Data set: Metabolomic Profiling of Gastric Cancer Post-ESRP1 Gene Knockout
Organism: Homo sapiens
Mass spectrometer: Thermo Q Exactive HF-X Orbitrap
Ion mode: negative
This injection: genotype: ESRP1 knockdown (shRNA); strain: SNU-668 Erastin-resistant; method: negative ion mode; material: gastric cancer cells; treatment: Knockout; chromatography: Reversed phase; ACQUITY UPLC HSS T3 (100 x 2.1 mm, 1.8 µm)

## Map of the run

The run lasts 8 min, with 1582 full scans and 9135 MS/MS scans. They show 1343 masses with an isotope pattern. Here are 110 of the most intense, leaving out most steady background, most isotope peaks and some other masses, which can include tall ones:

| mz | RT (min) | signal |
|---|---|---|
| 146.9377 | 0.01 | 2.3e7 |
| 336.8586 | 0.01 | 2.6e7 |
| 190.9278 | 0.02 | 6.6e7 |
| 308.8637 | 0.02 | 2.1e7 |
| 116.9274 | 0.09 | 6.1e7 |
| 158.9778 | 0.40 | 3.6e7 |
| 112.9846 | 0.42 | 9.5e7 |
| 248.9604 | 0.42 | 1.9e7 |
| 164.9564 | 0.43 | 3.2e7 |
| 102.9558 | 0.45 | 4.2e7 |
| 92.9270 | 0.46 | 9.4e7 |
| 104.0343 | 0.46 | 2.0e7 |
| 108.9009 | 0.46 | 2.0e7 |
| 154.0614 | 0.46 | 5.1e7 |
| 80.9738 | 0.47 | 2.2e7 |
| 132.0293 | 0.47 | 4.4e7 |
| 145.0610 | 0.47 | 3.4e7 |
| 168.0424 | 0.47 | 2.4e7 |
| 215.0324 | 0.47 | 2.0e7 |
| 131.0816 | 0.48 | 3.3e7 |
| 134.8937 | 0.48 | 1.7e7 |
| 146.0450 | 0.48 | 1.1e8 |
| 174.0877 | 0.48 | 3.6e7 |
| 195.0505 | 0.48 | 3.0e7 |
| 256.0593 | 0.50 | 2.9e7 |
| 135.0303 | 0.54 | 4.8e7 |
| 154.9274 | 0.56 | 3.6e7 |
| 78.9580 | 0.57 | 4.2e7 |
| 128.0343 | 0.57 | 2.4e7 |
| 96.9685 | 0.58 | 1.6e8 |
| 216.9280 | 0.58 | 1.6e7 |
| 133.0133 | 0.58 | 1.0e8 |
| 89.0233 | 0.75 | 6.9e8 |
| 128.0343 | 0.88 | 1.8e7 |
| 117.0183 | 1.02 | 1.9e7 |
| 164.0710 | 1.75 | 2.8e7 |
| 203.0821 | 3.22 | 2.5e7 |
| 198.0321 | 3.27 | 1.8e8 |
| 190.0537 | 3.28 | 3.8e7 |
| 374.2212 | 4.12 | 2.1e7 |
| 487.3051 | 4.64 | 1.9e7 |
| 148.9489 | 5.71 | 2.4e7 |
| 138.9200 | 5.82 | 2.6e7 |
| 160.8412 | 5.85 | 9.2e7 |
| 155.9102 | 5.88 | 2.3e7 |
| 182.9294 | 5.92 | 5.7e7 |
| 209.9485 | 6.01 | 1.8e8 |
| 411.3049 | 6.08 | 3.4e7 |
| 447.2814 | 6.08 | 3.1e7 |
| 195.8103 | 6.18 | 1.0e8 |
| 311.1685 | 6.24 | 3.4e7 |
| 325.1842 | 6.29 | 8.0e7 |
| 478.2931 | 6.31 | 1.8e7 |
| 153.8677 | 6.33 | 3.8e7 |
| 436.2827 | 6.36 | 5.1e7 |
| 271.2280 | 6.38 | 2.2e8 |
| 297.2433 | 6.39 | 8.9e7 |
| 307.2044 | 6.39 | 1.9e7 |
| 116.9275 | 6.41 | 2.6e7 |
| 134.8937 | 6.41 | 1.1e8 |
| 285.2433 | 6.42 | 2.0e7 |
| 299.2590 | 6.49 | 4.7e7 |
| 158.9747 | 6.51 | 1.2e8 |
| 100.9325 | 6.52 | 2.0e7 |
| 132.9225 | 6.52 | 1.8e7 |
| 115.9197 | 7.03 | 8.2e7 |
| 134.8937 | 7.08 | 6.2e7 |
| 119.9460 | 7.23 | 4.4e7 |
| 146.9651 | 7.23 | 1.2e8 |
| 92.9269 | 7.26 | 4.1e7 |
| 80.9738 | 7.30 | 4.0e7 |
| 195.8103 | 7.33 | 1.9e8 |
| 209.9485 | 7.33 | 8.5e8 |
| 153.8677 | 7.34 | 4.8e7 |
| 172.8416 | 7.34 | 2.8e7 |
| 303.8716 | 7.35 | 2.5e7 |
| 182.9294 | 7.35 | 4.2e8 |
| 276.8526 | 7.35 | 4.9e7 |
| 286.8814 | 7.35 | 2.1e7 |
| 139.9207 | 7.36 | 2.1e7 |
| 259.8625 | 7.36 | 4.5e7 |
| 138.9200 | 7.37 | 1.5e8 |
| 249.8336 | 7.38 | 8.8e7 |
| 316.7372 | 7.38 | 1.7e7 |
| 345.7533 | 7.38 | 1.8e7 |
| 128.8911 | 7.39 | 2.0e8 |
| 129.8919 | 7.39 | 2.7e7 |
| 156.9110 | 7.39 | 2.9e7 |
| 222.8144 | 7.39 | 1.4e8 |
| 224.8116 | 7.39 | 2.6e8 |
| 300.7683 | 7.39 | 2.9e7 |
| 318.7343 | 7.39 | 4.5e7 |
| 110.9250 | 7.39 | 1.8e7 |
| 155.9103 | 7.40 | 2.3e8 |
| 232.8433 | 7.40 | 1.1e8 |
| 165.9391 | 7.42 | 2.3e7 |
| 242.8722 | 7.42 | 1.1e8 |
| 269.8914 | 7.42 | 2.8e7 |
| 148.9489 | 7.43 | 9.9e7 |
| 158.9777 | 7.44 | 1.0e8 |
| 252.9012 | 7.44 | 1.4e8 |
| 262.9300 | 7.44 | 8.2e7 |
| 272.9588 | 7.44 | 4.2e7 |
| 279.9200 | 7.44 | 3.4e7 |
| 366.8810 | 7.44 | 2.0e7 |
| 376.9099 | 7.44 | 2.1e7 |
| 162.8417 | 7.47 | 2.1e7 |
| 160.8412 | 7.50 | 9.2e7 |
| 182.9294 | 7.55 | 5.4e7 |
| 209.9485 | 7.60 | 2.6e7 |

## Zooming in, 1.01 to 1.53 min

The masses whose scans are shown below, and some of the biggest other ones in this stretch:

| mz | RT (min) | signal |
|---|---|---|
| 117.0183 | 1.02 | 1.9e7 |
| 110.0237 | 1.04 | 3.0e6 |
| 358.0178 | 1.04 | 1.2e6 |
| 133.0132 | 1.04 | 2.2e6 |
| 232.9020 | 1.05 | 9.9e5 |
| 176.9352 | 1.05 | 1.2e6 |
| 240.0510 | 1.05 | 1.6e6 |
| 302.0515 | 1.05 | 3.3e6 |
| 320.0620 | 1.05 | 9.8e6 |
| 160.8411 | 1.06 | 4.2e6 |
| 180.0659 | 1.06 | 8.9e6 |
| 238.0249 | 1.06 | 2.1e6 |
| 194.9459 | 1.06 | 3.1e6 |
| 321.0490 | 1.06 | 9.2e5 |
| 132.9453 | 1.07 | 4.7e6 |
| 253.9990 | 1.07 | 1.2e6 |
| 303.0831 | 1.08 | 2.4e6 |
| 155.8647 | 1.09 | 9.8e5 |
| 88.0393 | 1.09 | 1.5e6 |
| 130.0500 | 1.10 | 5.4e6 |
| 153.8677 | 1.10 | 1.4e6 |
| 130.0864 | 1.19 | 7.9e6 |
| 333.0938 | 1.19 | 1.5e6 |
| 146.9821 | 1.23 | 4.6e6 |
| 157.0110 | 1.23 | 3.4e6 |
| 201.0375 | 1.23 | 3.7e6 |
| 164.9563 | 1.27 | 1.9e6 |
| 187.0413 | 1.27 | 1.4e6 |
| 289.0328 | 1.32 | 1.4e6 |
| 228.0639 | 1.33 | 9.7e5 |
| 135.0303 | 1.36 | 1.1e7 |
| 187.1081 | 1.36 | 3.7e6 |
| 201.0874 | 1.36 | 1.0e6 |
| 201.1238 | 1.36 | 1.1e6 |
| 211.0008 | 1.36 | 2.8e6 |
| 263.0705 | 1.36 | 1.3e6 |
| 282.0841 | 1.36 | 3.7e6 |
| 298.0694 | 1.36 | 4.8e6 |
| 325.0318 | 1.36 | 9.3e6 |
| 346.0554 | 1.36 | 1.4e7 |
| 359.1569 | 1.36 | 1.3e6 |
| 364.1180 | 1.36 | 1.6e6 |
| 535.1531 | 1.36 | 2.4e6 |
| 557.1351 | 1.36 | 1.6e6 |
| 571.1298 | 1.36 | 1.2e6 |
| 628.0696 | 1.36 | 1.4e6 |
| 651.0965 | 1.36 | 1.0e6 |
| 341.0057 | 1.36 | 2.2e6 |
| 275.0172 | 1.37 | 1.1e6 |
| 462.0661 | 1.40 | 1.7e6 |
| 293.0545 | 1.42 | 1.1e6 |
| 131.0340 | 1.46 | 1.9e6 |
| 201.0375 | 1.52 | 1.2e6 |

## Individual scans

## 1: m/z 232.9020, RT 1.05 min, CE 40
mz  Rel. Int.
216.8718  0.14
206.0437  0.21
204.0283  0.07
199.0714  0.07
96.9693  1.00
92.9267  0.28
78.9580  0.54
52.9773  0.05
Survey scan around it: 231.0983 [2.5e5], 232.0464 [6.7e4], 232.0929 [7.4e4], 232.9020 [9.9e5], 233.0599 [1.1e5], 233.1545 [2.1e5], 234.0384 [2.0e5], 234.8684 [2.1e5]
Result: Likely inorganic or metal-containing ion. Estimated probability 0.80.

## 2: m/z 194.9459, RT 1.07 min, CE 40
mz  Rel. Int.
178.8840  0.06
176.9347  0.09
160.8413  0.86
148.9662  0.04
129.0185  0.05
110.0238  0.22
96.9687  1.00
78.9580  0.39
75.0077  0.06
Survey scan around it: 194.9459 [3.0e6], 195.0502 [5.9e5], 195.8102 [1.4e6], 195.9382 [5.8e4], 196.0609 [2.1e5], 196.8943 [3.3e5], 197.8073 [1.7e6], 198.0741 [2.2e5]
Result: Likely inorganic or metal-containing ion. Estimated probability 0.80.

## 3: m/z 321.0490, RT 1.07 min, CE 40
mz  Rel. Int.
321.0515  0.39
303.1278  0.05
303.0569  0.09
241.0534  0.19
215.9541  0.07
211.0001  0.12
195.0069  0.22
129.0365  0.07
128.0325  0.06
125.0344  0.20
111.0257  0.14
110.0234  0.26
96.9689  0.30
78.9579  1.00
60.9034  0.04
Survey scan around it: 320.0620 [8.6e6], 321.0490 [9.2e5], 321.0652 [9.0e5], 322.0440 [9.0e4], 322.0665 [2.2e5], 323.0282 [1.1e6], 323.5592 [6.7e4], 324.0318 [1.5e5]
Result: Peaks explained: 211.0001 C5H8O7P-, 125.0344 C5H5N2O2-, 110.0234 C5H4NO2-, 96.9689 H2O4P-, 78.9579 O3P-. Tentatively Thymidine 5'-monophosphate, Cc1cn(C2CC(O)C(COP(=O)(O)O)O2)c(=O)nc1O or a related isomer (C10H15N2O8P, [M-H]-). Estimated probability 0.60. Likely class: Pyrimidine nucleotides.
Ranked candidates for C10H15N2O8P [M-H]-: Thymidine 5'-monophosphate, Cc1cn(C2CC(O)C(COP(=O)(O)O)O2)c(=O)nc1O 25% | Cc1cn(C2CC(OP(=O)(O)O)C(CO)O2)c(=O)[nH]c1=O 23% | COc1ccn(C2CC(O)C(COP(=O)(O)O)O2)c(=O)n1 4% | not listed 48%

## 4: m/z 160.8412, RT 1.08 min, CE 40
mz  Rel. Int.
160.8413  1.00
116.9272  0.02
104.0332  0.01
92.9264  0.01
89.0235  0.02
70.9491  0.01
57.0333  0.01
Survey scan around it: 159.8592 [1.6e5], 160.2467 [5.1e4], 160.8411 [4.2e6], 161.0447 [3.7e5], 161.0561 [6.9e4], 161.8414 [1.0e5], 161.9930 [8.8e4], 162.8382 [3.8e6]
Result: Likely inorganic or metal-containing ion. This scan alone may not settle the call. Estimated probability 0.78.

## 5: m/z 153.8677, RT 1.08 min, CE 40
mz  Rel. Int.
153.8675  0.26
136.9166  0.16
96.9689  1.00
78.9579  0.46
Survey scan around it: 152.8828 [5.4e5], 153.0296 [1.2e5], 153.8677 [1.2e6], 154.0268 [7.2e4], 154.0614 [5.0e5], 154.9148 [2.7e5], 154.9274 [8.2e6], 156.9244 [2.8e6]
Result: Likely inorganic or metal-containing ion. Estimated probability 0.80.

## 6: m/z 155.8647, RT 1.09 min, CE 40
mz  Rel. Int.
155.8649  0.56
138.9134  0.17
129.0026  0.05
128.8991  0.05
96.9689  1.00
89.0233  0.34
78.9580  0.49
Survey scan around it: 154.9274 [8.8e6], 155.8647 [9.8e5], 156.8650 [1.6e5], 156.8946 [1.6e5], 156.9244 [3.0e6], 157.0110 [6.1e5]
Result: Likely inorganic or metal-containing ion. Estimated probability 0.80.

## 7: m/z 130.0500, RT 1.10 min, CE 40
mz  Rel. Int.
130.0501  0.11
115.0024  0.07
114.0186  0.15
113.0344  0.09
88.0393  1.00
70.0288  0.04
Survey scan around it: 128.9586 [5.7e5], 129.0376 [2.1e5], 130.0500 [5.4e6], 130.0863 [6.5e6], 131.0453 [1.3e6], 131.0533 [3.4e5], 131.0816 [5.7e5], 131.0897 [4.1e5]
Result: C5H8NO3-; most likely C5H9NO3 as [M-H]-. No structure assigned. Estimated probability 0.88. The spectrum may be mixed.
Ranked candidates for C5H9NO3 [M-H]-: N-acetylalanine, CC(=O)NC(C)C(=O)O 45% | 2-(1-hydroxyethenylamino)propanoic acid, C=C(O)NC(C)C(=O)O 4% | not listed 51%

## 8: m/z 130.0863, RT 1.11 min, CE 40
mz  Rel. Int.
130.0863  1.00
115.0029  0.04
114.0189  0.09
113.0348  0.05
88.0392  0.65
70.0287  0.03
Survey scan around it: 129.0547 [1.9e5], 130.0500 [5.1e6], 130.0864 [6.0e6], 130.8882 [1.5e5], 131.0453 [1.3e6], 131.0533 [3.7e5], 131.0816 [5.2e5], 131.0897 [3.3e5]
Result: Fragments: 88.0392 C3H6NO2-, 70.0287 C3H4NO-. C6H12NO2-; most likely C6H13NO2 as [M-H]-. No structure assigned. Estimated probability 0.78.

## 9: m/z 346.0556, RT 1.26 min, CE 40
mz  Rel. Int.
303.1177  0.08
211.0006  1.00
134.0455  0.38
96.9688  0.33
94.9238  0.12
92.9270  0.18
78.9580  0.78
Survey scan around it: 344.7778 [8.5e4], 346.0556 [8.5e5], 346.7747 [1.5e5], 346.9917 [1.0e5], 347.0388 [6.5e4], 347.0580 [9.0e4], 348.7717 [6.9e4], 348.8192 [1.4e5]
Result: Fragments: 96.9688 H2O4P-, 78.9580 O3P-. The ion is C10H13N5O7P-. Estimated probability 1.00.

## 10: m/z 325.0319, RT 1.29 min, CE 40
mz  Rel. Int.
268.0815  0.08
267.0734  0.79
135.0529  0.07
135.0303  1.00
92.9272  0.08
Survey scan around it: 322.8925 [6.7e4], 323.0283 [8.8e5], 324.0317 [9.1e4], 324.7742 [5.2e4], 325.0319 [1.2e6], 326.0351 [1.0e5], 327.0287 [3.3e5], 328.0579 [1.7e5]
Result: The ion is C10H11ClN4NaO5-. This ion alone may not settle the call. Estimated probability 0.98.

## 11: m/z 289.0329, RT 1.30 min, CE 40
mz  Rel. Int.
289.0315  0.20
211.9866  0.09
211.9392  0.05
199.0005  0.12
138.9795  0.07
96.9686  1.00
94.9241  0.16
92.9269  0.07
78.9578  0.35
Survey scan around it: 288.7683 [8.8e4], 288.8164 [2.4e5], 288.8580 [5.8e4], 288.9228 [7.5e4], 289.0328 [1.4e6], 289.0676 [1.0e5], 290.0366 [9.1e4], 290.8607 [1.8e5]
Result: Assigned ions: 199.0005 C4H8O7P-, 96.9686 H2O4P-, 78.9578 O3P-. C7H14O10P-; most likely C7H15O10P as [M-H]-. No structure assigned. Estimated probability 0.99.
Ranked candidates for C7H15O10P [M-H]-: O=CC(O)C(O)C(O)C(O)C(O)COP(=O)(O)O 11% | O=P(O)(O)OCC1OC(O)(CO)C(O)C(O)C1O 6% | not listed 83%

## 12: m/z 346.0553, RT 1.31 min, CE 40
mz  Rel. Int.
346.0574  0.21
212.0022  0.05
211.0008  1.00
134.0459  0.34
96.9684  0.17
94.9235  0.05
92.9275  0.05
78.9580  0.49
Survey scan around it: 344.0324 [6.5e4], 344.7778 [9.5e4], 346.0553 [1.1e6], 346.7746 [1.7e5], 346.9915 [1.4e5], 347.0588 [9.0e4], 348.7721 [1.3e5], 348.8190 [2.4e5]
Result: Peaks explained: 96.9684 H2O4P-, 78.9580 O3P-. The ion is C10H13N5O7P-. Estimated probability 1.00.

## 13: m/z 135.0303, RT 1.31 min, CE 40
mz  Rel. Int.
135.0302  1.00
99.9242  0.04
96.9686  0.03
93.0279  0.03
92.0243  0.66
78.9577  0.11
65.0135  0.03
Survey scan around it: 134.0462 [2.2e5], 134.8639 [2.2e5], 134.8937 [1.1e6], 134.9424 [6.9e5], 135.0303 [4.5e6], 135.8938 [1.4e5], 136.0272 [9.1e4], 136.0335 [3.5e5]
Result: Appears at about the same time as scan 10, whose fragments include this mass, so it may be a piece formed before the scan. Without that clue: Fragment formulas: 92.0243 C4H2N3-, 65.0135 C3HN2-. The ion is C5H3N4O-. Estimated probability 0.92.

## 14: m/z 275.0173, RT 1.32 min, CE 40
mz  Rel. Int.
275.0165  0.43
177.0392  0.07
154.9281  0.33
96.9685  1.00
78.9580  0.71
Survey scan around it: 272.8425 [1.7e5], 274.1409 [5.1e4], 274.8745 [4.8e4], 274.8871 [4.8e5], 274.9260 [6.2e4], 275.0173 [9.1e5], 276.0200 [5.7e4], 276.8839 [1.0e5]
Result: Assigned product ions: 177.0392 C6H9O6-, 96.9685 H2O4P-, 78.9580 O3P-. The ion is C6H12O10P-. Estimated probability 1.00. Likely class: Organooxygen compounds.

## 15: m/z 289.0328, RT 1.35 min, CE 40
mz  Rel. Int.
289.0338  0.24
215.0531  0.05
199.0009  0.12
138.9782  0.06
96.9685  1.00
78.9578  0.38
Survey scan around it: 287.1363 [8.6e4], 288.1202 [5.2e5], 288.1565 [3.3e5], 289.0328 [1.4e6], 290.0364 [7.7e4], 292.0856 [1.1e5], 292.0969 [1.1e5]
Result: Peaks explained: 199.0009 C4H8O7P-, 96.9685 H2O4P-, 78.9578 O3P-. C7H14O10P-; most likely C7H15O10P as [M-H]-. No structure assigned. Estimated probability 0.99. Likely class: Organooxygen compounds.

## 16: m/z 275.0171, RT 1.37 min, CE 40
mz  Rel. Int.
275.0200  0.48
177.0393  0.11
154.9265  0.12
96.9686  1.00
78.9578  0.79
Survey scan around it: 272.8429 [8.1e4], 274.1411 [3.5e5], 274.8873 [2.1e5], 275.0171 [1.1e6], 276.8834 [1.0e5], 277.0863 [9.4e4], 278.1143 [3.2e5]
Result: Peaks explained: 177.0393 C6H9O6-, 96.9686 H2O4P-, 78.9578 O3P-. The ion is C6H12O10P-. Estimated probability 1.00.

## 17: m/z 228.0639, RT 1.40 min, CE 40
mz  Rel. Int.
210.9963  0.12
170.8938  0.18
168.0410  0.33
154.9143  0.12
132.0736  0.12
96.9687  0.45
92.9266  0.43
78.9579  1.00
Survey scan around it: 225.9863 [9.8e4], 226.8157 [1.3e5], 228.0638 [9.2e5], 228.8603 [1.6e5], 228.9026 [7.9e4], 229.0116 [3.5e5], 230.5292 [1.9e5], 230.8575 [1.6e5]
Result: Assigned ions: 96.9687 H2O4P-, 78.9579 O3P-. The ion is C6H15NO6P-. Estimated probability 1.00. Likely class: Organic phosphoric acids and derivatives.

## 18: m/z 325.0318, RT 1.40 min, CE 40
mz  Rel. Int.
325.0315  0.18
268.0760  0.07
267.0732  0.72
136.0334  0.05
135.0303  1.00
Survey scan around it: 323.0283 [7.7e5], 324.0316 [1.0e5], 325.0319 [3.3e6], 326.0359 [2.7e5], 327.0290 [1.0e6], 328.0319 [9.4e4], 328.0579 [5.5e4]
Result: The ion is C10H11ClN4NaO5-. This ion alone may not settle the call. Estimated probability 0.98.

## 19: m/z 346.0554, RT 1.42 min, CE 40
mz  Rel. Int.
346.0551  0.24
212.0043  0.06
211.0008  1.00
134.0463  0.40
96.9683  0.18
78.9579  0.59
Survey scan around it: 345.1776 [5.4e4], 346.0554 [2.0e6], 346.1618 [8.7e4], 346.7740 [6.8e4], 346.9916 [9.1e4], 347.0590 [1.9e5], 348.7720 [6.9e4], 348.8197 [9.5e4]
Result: Fragments: 134.0463 C5H4N5-, 96.9683 H2O4P-, 78.9579 O3P-. Putatively 3'-AMP (C10H14N5O7P, [M-H]-): Nc1ncnc2c1ncn2C1OC(CO)C(OP(=O)(O)O)C1O

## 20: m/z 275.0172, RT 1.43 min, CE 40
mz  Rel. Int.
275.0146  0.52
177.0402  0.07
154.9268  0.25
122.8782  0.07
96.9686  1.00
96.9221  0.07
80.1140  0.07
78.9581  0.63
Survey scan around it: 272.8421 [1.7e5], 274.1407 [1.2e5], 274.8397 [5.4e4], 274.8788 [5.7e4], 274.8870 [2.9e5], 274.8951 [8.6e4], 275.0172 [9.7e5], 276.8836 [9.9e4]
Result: Fragment formulas: 177.0402 C6H9O6-, 96.9686 H2O4P-, 78.9581 O3P-. The ion is C6H12O10P-. Estimated probability 1.00. Likely class: Organooxygen compounds.

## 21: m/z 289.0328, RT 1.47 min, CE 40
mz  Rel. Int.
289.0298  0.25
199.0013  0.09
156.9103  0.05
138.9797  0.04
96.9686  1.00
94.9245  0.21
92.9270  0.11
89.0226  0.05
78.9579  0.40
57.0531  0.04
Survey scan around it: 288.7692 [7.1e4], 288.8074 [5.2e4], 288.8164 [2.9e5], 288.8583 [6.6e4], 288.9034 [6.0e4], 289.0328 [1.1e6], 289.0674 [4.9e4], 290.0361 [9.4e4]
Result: Fragments: 138.9797 C2H4O5P-, 96.9686 H2O4P-, 78.9579 O3P-. C7H14O10P-; most likely C7H15O10P as [M-H]-. No structure assigned. Estimated probability 0.99.
Ranked candidates for C7H15O10P [M-H]-: O=CC(O)C(O)C(O)C(O)C(O)COP(=O)(O)O 11% | O=P(O)(O)OCC1OC(O)(CO)C(O)C(O)C1O 6% | not listed 83%

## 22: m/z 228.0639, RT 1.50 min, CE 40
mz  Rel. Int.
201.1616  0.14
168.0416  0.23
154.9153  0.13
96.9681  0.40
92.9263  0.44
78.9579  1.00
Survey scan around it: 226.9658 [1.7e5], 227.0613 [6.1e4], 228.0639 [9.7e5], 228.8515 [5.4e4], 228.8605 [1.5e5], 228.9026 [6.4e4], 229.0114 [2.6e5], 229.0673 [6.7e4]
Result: Fragment formulas: 168.0416 C4H11NO4P-, 96.9681 H2O4P-, 78.9579 O3P-. The ion is C6H15NO6P-. Estimated probability 1.00.

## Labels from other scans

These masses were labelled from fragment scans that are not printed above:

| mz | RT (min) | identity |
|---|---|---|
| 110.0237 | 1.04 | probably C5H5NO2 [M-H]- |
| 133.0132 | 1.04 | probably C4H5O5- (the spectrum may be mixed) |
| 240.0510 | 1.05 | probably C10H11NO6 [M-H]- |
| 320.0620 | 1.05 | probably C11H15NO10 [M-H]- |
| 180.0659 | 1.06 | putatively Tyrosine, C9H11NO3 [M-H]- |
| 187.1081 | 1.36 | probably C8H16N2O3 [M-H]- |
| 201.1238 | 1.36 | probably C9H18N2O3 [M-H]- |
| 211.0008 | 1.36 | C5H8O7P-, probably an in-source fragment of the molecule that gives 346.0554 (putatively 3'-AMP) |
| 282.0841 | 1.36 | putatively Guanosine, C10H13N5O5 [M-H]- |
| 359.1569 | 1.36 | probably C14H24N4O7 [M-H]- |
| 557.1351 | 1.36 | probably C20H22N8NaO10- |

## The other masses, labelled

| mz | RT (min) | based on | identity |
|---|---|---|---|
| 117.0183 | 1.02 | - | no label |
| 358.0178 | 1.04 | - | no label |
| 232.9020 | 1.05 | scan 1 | probably an inorganic or metal-containing ion |
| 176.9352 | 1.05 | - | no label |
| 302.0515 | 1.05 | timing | probably [M-H-H2O]- of the molecule that gives 320.0620 (C11H15NO10) |
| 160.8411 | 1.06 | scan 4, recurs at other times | probably an inorganic or metal-containing ion (perhaps background, or a peak's tail) |
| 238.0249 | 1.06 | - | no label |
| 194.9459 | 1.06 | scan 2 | probably an inorganic or metal-containing ion |
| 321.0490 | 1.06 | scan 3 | tentatively Thymidine 5'-monophosphate or an isomer, C10H15N2O8P [M-H]- |
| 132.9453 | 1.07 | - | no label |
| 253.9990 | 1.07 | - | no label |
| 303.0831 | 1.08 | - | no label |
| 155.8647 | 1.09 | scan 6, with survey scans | probably an isotope peak of 153.8677 |
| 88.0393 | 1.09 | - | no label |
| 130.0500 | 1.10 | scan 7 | probably C5H9NO3 [M-H]- (the spectrum may be mixed) |
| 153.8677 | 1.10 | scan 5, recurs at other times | probably an inorganic or metal-containing ion (perhaps background, or a peak's tail) |
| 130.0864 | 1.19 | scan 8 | probably C6H13NO2 [M-H]- |
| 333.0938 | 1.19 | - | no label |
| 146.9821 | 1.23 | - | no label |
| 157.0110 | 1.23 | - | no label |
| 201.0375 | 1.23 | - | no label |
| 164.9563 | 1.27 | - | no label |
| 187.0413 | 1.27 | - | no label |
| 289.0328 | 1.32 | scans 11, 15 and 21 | probably C7H15O10P [M-H]- |
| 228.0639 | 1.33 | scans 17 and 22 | C6H15NO6P- |
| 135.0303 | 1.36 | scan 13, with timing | C5H3N4O-, probably an in-source fragment of the molecule that gives 325.0318 (C10H11ClN4NaO5-) |
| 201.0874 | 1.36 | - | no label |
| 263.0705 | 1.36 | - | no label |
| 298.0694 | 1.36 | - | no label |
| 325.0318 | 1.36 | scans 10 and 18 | probably C10H11ClN4NaO5- |
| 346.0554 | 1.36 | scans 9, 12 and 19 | putatively 3'-AMP, C10H14N5O7P [M-H]- |
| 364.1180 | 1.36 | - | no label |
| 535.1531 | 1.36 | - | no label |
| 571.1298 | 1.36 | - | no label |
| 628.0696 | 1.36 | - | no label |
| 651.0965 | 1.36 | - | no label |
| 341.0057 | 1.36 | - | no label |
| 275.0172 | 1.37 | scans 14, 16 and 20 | C6H12O10P- |
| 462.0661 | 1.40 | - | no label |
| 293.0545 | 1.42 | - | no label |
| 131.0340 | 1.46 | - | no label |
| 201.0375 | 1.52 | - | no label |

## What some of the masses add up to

- At 1.05 min, 2 masses probably come from one molecule, C11H15NO10: 320.0620 [M-H]- and 302.0515 [M-H-H2O]-.
- At 1.36 min, 2 masses probably come from one molecule, putatively 3'-AMP (C10H14N5O7P): 346.0554 [M-H]- and 211.0008 fragment.